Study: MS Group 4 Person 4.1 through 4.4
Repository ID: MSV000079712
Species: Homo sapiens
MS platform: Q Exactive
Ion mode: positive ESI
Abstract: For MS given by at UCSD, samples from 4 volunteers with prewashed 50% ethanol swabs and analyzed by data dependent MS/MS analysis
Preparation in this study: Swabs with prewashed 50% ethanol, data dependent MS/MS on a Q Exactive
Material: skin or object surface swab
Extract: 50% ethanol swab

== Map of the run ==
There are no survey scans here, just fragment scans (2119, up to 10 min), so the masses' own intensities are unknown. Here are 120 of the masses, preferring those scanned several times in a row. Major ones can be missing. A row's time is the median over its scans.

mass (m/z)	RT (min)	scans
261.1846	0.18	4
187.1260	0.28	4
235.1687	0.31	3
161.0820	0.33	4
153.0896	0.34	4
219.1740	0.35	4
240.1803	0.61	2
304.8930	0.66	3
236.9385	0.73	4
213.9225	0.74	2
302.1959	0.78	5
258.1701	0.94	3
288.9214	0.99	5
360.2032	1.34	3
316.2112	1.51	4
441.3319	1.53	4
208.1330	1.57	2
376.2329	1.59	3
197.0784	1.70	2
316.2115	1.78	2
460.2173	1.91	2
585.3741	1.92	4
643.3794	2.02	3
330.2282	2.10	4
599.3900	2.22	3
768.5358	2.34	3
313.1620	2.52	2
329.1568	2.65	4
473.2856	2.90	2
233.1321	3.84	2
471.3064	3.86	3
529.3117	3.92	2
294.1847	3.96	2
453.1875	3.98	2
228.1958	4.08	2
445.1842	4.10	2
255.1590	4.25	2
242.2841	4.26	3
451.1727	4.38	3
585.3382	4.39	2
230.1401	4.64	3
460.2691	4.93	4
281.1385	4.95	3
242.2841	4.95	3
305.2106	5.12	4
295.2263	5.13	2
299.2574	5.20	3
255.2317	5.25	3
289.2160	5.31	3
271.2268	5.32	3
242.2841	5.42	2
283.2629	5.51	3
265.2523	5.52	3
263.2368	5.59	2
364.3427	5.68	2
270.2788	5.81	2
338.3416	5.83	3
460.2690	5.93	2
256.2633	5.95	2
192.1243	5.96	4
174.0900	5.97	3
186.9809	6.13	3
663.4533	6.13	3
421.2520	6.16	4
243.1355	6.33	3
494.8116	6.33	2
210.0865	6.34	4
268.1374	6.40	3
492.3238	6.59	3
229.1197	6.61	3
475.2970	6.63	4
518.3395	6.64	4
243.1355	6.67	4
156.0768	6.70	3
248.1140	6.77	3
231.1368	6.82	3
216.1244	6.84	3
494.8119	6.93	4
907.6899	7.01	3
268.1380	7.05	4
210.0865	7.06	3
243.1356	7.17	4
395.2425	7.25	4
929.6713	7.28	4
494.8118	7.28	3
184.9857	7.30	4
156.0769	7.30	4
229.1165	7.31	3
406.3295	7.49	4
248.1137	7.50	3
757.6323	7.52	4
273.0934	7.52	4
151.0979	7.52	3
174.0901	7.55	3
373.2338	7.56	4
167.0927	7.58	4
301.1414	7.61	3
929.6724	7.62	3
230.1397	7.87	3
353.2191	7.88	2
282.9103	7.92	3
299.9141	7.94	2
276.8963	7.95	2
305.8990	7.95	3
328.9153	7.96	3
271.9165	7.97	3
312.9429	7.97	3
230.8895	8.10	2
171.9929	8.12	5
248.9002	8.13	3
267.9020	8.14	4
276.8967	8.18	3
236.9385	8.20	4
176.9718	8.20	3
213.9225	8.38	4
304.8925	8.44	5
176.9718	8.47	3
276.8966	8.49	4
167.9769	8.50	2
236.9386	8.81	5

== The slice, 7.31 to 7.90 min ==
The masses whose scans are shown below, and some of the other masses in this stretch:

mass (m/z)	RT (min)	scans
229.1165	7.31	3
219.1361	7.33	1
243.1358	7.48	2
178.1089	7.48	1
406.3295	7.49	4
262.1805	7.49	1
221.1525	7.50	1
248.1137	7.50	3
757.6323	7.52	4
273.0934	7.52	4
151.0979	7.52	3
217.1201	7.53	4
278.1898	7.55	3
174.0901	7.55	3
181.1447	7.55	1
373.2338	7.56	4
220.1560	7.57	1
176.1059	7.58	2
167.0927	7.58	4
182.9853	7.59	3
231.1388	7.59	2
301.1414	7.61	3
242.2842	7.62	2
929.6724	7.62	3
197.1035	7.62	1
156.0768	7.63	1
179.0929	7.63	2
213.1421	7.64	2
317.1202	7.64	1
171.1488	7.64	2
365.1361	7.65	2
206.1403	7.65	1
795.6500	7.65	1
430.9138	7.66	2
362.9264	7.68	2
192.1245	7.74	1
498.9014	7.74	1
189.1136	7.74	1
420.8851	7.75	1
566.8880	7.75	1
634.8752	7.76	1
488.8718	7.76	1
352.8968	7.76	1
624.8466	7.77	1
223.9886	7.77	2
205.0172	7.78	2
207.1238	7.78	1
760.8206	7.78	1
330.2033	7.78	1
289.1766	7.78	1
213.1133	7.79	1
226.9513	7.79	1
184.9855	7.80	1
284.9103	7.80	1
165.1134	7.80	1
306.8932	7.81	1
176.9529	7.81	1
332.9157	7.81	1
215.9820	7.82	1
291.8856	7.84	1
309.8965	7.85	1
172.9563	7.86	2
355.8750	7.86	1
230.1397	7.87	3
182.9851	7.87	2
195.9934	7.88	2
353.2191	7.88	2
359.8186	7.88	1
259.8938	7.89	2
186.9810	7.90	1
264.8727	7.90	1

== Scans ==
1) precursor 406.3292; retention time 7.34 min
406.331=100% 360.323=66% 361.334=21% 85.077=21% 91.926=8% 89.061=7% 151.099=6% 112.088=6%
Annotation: Tentative composition C23H45NNaO3+. A better scan would help confirm this. Estimated probability 0.73.
Assigned peaks: 360.323 C22H43NNaO+; 406.331 C23H45NNaO3+ precursor
Ranked candidates for C23H45NO3 [M+Na]+: 11-(dodecanoylamino)undecanoic acid, CCCCCCCCCCCC(=O)NCCCCCCCCCCC(=O)O, p=5%; Serinolamide A, CCCCCCCCCCCCCC=CCCC(=O)N(C)C(CO)COC, p=3%; none of these, p=92%

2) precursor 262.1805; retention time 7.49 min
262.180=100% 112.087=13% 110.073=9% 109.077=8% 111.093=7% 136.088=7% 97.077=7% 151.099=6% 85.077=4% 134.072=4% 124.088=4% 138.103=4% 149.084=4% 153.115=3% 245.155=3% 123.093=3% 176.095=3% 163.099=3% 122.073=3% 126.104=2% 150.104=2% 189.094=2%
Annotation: Tentative composition C16H24NO2+.

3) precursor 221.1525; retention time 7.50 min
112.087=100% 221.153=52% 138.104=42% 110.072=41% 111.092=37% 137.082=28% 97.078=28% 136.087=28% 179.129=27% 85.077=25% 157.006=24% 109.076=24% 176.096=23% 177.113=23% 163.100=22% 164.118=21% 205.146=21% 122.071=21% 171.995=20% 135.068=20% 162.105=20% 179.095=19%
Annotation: Neutral losses: C2H7N to 176.096. Fragments with one fitting formula: 164.118 C9H14N3+, 137.082 C6H9N4+, 136.087 C7H10N3+, 122.071 C6H8N3+, 112.087 C5H10N3+, 110.072 C5H8N3+, 85.077 C4H9N2+.

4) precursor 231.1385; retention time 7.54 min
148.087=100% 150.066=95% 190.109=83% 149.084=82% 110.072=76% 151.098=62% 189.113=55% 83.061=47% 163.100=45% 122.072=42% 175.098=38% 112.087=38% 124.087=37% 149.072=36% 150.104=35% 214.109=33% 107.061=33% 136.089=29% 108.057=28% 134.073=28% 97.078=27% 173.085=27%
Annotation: Fragments with one fitting formula: 124.087 C6H10N3+, 112.087 C5H10N3+, 110.072 C5H8N3+, 83.061 C4H7N2+.

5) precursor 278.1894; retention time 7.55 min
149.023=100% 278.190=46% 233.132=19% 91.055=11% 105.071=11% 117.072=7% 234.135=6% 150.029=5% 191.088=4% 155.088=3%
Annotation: Composition C20H24N+; not identified further. Much of the strong signal is not assigned to this ion.

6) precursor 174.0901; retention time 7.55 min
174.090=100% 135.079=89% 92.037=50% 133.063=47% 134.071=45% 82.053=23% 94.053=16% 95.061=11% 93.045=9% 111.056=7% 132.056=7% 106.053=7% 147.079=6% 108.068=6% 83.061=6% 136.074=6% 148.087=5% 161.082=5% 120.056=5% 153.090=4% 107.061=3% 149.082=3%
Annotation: Fragments with one fitting formula: 134.071 C7H8N3+, 132.056 C7H6N3+, 120.056 C6H6N3+.

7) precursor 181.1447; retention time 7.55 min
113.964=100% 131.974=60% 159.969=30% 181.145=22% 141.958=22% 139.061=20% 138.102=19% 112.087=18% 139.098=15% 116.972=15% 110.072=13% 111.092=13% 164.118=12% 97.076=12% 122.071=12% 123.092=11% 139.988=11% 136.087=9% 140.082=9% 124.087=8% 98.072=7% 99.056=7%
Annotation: Tentative composition C9H17N4+. This spectrum alone may not be enough to confirm it. Much of the strong signal is not assigned to this ion.

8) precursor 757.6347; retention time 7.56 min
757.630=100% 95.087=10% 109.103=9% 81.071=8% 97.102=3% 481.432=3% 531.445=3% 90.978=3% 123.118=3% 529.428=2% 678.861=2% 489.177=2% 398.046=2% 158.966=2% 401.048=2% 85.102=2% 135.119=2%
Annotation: Fragments with one fitting formula: 123.118 C9H15+, 85.102 C6H13+.

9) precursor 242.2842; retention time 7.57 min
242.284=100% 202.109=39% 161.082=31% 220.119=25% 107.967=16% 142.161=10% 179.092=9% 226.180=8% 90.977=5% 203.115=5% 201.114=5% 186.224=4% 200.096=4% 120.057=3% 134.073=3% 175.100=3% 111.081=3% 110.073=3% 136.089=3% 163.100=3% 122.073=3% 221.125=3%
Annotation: Tentative composition C16H36N+. Much of the strong signal is not assigned to this ion.

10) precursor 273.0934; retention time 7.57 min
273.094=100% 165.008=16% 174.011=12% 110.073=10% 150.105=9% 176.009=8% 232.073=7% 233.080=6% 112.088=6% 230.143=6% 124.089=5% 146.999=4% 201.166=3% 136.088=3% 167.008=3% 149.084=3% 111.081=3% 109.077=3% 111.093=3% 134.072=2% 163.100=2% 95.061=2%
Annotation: Fragments with one fitting formula: 111.081 C7H11O+.

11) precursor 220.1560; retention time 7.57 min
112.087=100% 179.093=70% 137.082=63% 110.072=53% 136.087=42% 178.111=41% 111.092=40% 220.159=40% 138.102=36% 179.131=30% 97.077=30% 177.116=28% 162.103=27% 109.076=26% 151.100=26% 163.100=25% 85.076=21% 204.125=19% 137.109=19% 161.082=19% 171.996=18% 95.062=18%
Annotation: Tentative composition C11H18N5+.

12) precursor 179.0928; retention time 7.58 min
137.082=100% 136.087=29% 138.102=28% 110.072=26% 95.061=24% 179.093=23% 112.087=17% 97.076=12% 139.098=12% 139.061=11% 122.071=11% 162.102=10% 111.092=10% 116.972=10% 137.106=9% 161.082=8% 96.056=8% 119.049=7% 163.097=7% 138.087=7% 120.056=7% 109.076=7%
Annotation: Tentative composition C8H11N4O+. Estimated probability 0.88.
Assigned peaks: 95.061 C5H7N2+; 96.056 C4H6N3+; 97.076 C5H9N2+; 109.076 C6H9N2+; 110.072 C5H8N3+; 111.092 C6H11N2+; 112.087 C5H10N3+; 120.056 C6H6N3+; 122.071 C6H8N3+; 136.087 C7H10N3+; 137.082 C6H9N4+; 139.061 C5H7N4O+; 161.082 C8H9N4+; 179.093 C8H11N4O+ precursor

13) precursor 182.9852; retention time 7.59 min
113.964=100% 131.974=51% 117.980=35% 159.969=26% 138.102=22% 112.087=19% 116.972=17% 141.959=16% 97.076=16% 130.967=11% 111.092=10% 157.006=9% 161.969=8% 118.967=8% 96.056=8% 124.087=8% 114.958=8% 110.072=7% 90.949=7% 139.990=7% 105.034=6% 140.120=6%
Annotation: Reads as inorganic or metal-containing ion. Estimated probability 0.80.

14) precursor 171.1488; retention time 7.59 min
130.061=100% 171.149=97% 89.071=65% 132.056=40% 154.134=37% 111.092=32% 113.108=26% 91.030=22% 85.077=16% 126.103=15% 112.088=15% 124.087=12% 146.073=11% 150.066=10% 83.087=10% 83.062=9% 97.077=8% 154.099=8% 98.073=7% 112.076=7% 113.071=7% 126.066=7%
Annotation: Tentative composition C9H19N2O+. This spectrum alone may not be enough to confirm it.

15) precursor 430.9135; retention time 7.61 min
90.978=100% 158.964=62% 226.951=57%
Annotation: Reads as salt cluster ion. Estimated probability 0.84.

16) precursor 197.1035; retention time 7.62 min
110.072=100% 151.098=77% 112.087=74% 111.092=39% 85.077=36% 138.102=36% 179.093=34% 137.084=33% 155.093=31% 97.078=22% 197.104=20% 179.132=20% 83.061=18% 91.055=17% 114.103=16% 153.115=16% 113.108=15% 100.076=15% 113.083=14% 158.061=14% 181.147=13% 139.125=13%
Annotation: Ion C8H13N4O2+, likely [M+H]+ of C8H12N4O2; structure open. Estimated probability 0.84.
Assigned peaks: 83.061 C4H7N2+; 85.077 C4H9N2+; 100.076 C5H10NO+; 110.072 C5H8N3+; 111.092 C6H11N2+; 112.087 C5H10N3+; 113.083 C4H9N4+; 113.108 C6H13N2+; 114.103 C5H12N3+; 138.102 C7H12N3+; 151.098 C7H11N4+; 155.093 C6H11N4O+; 179.093 C8H11N4O+; 197.104 C8H13N4O2+ precursor
Ranked candidates for C8H12N4O2 [M+H]+: 2-acetamido-3-(1H-imidazol-5-yl)propanamide, CC(=O)NC(Cc1cnc[nH]1)C(N)=O, p=9%; N-acetyl-2-amino-3-(1H-imidazol-5-yl)propanamide, CC(=O)NC(=O)C(N)Cc1cnc[nH]1, p=6%; CC(=N)NC(Cc1cnc[nH]1)C(=O)O (in silico), p=3%; none of these, p=82%

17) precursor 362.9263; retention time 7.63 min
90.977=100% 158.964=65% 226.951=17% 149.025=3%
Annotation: Reads as salt cluster ion. Estimated probability 0.94.

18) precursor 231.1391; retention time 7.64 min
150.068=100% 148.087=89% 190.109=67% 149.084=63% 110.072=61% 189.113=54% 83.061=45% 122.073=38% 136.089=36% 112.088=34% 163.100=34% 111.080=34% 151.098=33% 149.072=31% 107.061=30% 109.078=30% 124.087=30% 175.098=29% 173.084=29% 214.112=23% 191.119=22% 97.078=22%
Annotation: Fragments with one fitting formula: 124.087 C6H10N3+, 110.072 C5H8N3+, 83.061 C4H7N2+.

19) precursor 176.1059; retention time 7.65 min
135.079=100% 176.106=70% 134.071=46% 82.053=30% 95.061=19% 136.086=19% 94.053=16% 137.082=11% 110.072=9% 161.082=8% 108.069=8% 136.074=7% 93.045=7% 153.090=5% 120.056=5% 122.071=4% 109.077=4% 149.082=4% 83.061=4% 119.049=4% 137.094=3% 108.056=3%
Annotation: Fragments with one fitting formula: 134.071 C7H8N3+, 110.072 C5H8N3+.

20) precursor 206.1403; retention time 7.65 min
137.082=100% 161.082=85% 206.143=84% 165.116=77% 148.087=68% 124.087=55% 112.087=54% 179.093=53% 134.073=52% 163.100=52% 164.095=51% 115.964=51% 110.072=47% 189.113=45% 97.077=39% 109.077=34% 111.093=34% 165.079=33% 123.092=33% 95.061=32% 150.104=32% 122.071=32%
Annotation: Neutral losses: NH3 to 189.113, C2H7N to 161.082. Fragments with one fitting formula: 148.087 C8H10N3+, 124.087 C6H10N3+, 123.092 C7H11N2+, 122.071 C6H8N3+, 112.087 C5H10N3+, 110.072 C5H8N3+, 109.077 C6H9N2+, 95.061 C5H7N2+.

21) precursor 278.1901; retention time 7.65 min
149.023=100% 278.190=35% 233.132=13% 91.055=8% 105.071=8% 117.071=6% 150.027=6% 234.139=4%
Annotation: Composition C20H24N+; not identified further. Much of the strong signal is not assigned to this ion.

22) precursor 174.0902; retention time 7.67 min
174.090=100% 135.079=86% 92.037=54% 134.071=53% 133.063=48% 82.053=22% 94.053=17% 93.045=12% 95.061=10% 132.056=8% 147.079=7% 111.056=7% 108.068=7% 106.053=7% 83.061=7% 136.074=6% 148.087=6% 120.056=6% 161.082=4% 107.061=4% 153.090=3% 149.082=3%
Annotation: Fragments with one fitting formula: 134.071 C7H8N3+, 132.056 C7H6N3+, 120.056 C6H6N3+, 107.061 C6H7N2+.

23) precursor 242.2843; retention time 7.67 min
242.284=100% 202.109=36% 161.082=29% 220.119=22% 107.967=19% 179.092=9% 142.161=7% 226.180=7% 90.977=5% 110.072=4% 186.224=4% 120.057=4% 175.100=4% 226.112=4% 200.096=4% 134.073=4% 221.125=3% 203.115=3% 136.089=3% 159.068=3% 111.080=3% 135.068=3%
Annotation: Tentative composition C16H36N+. Much of the strong signal is not assigned to this ion.

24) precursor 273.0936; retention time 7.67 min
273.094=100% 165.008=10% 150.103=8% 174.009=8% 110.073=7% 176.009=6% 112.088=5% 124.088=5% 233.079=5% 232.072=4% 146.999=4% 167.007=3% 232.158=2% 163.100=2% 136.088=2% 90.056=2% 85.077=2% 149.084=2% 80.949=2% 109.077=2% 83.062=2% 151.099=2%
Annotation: Unassigned.

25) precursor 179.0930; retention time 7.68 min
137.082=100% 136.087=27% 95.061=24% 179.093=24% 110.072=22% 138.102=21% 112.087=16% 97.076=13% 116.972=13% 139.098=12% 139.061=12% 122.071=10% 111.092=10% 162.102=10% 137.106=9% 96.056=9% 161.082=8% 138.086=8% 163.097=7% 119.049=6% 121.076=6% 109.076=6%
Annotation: Ion C8H11N4O+, likely [M+H]+ of C8H10N4O; structure open. Estimated probability 0.83.
Assigned peaks: 95.061 C5H7N2+; 96.056 C4H6N3+; 97.076 C5H9N2+; 109.076 C6H9N2+; 110.072 C5H8N3+; 111.092 C6H11N2+; 112.087 C5H10N3+; 121.076 C7H9N2+; 122.071 C6H8N3+; 136.087 C7H10N3+; 137.082 C6H9N4+; 139.061 C5H7N4O+; 161.082 C8H9N4+; 179.093 C8H11N4O+ precursor

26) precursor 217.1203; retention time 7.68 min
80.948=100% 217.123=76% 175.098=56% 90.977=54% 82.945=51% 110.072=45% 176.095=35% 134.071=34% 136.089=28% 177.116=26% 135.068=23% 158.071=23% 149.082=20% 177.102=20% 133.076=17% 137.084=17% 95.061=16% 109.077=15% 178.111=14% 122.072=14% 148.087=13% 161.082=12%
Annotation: Fragments with one fitting formula: 158.071 C9H8N3+, 148.087 C8H10N3+, 134.071 C7H8N3+, 122.072 C6H8N3+, 110.072 C5H8N3+, 109.077 C6H9N2+, 95.061 C5H7N2+.

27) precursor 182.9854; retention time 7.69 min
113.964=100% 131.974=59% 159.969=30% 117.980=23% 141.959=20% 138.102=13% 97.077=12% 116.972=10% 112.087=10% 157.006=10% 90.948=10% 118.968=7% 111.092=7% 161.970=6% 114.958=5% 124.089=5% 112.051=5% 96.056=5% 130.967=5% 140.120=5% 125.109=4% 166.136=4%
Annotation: Reads as inorganic or metal-containing ion. Estimated probability 0.80.

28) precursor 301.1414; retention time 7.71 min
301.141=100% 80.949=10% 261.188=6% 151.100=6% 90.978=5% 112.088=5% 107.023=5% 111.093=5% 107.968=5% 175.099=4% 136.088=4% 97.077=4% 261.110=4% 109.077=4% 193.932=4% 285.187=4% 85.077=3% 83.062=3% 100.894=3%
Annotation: Tentative composition C16H22NaO4+. This ion alone may not settle the call.

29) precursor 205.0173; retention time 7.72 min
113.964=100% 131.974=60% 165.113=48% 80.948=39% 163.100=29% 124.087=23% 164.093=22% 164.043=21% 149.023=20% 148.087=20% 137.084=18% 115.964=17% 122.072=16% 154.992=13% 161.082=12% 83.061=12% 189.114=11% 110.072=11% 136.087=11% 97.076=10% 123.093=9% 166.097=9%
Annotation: Probably not a sample metabolite as such: iron adduct ion, FeC7H9N4+. A better scan would help confirm this. Estimated probability 0.75.

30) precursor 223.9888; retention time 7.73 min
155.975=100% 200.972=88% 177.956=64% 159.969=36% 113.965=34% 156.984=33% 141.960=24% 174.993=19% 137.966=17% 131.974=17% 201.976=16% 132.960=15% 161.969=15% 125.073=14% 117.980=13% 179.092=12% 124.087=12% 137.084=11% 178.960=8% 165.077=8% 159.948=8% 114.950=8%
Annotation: Reads as inorganic or metal-containing ion. Estimated probability 0.80.

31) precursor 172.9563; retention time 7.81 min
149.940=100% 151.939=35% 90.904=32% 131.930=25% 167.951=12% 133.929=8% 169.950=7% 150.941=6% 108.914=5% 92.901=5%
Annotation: Reads as inorganic or metal-containing ion. Estimated probability 0.80.

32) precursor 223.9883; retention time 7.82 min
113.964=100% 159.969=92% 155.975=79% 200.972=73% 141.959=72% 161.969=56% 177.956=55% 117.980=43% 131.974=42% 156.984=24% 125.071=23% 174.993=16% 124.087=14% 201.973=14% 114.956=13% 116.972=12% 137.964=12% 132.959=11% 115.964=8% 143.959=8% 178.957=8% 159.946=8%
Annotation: Reads as inorganic or metal-containing ion. Estimated probability 0.80.

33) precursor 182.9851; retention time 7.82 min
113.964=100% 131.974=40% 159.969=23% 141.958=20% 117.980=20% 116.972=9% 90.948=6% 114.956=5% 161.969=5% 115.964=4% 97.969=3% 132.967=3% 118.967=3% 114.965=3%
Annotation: Reads as inorganic or metal-containing ion. Estimated probability 0.80.

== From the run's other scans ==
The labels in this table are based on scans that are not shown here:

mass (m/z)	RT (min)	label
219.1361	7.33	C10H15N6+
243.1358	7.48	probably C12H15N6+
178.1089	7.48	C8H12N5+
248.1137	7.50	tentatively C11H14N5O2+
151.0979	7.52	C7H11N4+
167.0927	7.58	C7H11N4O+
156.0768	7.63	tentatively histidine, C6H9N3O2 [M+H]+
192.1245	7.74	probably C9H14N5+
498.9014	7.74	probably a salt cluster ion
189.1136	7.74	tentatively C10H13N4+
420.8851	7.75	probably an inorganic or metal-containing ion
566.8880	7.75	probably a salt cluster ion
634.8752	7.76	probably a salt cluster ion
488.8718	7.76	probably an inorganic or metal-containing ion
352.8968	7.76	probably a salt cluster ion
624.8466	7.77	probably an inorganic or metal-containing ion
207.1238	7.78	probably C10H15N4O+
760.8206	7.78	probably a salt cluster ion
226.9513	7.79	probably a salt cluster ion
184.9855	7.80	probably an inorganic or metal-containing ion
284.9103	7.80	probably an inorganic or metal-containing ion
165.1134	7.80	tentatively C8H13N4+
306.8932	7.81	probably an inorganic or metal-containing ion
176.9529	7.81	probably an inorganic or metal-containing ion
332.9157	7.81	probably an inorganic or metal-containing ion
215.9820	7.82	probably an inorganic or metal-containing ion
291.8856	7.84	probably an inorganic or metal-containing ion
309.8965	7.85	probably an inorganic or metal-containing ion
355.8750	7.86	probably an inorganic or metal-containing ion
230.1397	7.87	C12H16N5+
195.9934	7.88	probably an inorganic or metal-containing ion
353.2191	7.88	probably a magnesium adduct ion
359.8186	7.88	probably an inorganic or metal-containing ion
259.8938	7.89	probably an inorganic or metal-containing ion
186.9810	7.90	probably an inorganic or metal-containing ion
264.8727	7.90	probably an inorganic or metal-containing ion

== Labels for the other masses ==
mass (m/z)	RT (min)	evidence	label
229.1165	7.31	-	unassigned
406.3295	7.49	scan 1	tentatively C23H45NNaO3+
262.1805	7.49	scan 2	tentatively C16H24NO2+
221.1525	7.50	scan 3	unassigned
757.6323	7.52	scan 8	unassigned
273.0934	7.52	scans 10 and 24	unassigned
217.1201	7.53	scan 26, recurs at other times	unassigned (perhaps background, or a peak's tail)
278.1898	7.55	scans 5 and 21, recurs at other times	probably C20H24N+ (the spectrum may be mixed) (perhaps background, or a peak's tail)
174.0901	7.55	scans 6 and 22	unassigned
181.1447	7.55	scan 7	tentatively C9H17N4+ (the spectrum may be mixed)
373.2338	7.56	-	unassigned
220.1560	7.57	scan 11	tentatively C11H18N5+
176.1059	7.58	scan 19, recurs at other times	unassigned (perhaps background, or a peak's tail)
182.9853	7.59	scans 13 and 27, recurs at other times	probably an inorganic or metal-containing ion (perhaps background, or a peak's tail)
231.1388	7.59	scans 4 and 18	unassigned
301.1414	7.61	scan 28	tentatively C16H22NaO4+
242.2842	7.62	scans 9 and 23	tentatively C16H36N+ (the spectrum may be mixed)
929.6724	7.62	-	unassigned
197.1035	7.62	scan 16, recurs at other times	probably C8H12N4O2 [M+H]+ (perhaps background, or a peak's tail)
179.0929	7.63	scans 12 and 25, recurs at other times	probably C8H10N4O [M+H]+ (perhaps background, or a peak's tail)
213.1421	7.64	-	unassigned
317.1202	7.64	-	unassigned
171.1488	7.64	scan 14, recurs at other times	tentatively C9H19N2O+ (perhaps background, or a peak's tail)
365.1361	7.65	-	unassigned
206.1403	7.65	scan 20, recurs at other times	unassigned (perhaps background, or a peak's tail)
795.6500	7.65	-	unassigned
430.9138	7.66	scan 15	probably a salt cluster ion
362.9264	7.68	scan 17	probably a salt cluster ion
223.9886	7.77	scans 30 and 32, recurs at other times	probably an inorganic or metal-containing ion (perhaps background, or a peak's tail)
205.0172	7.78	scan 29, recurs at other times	probably an iron adduct ion (perhaps background, or a peak's tail)
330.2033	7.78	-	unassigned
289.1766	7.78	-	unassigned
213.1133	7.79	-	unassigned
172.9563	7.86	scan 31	probably an inorganic or metal-containing ion
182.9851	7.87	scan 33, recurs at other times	probably an inorganic or metal-containing ion (perhaps background, or a peak's tail)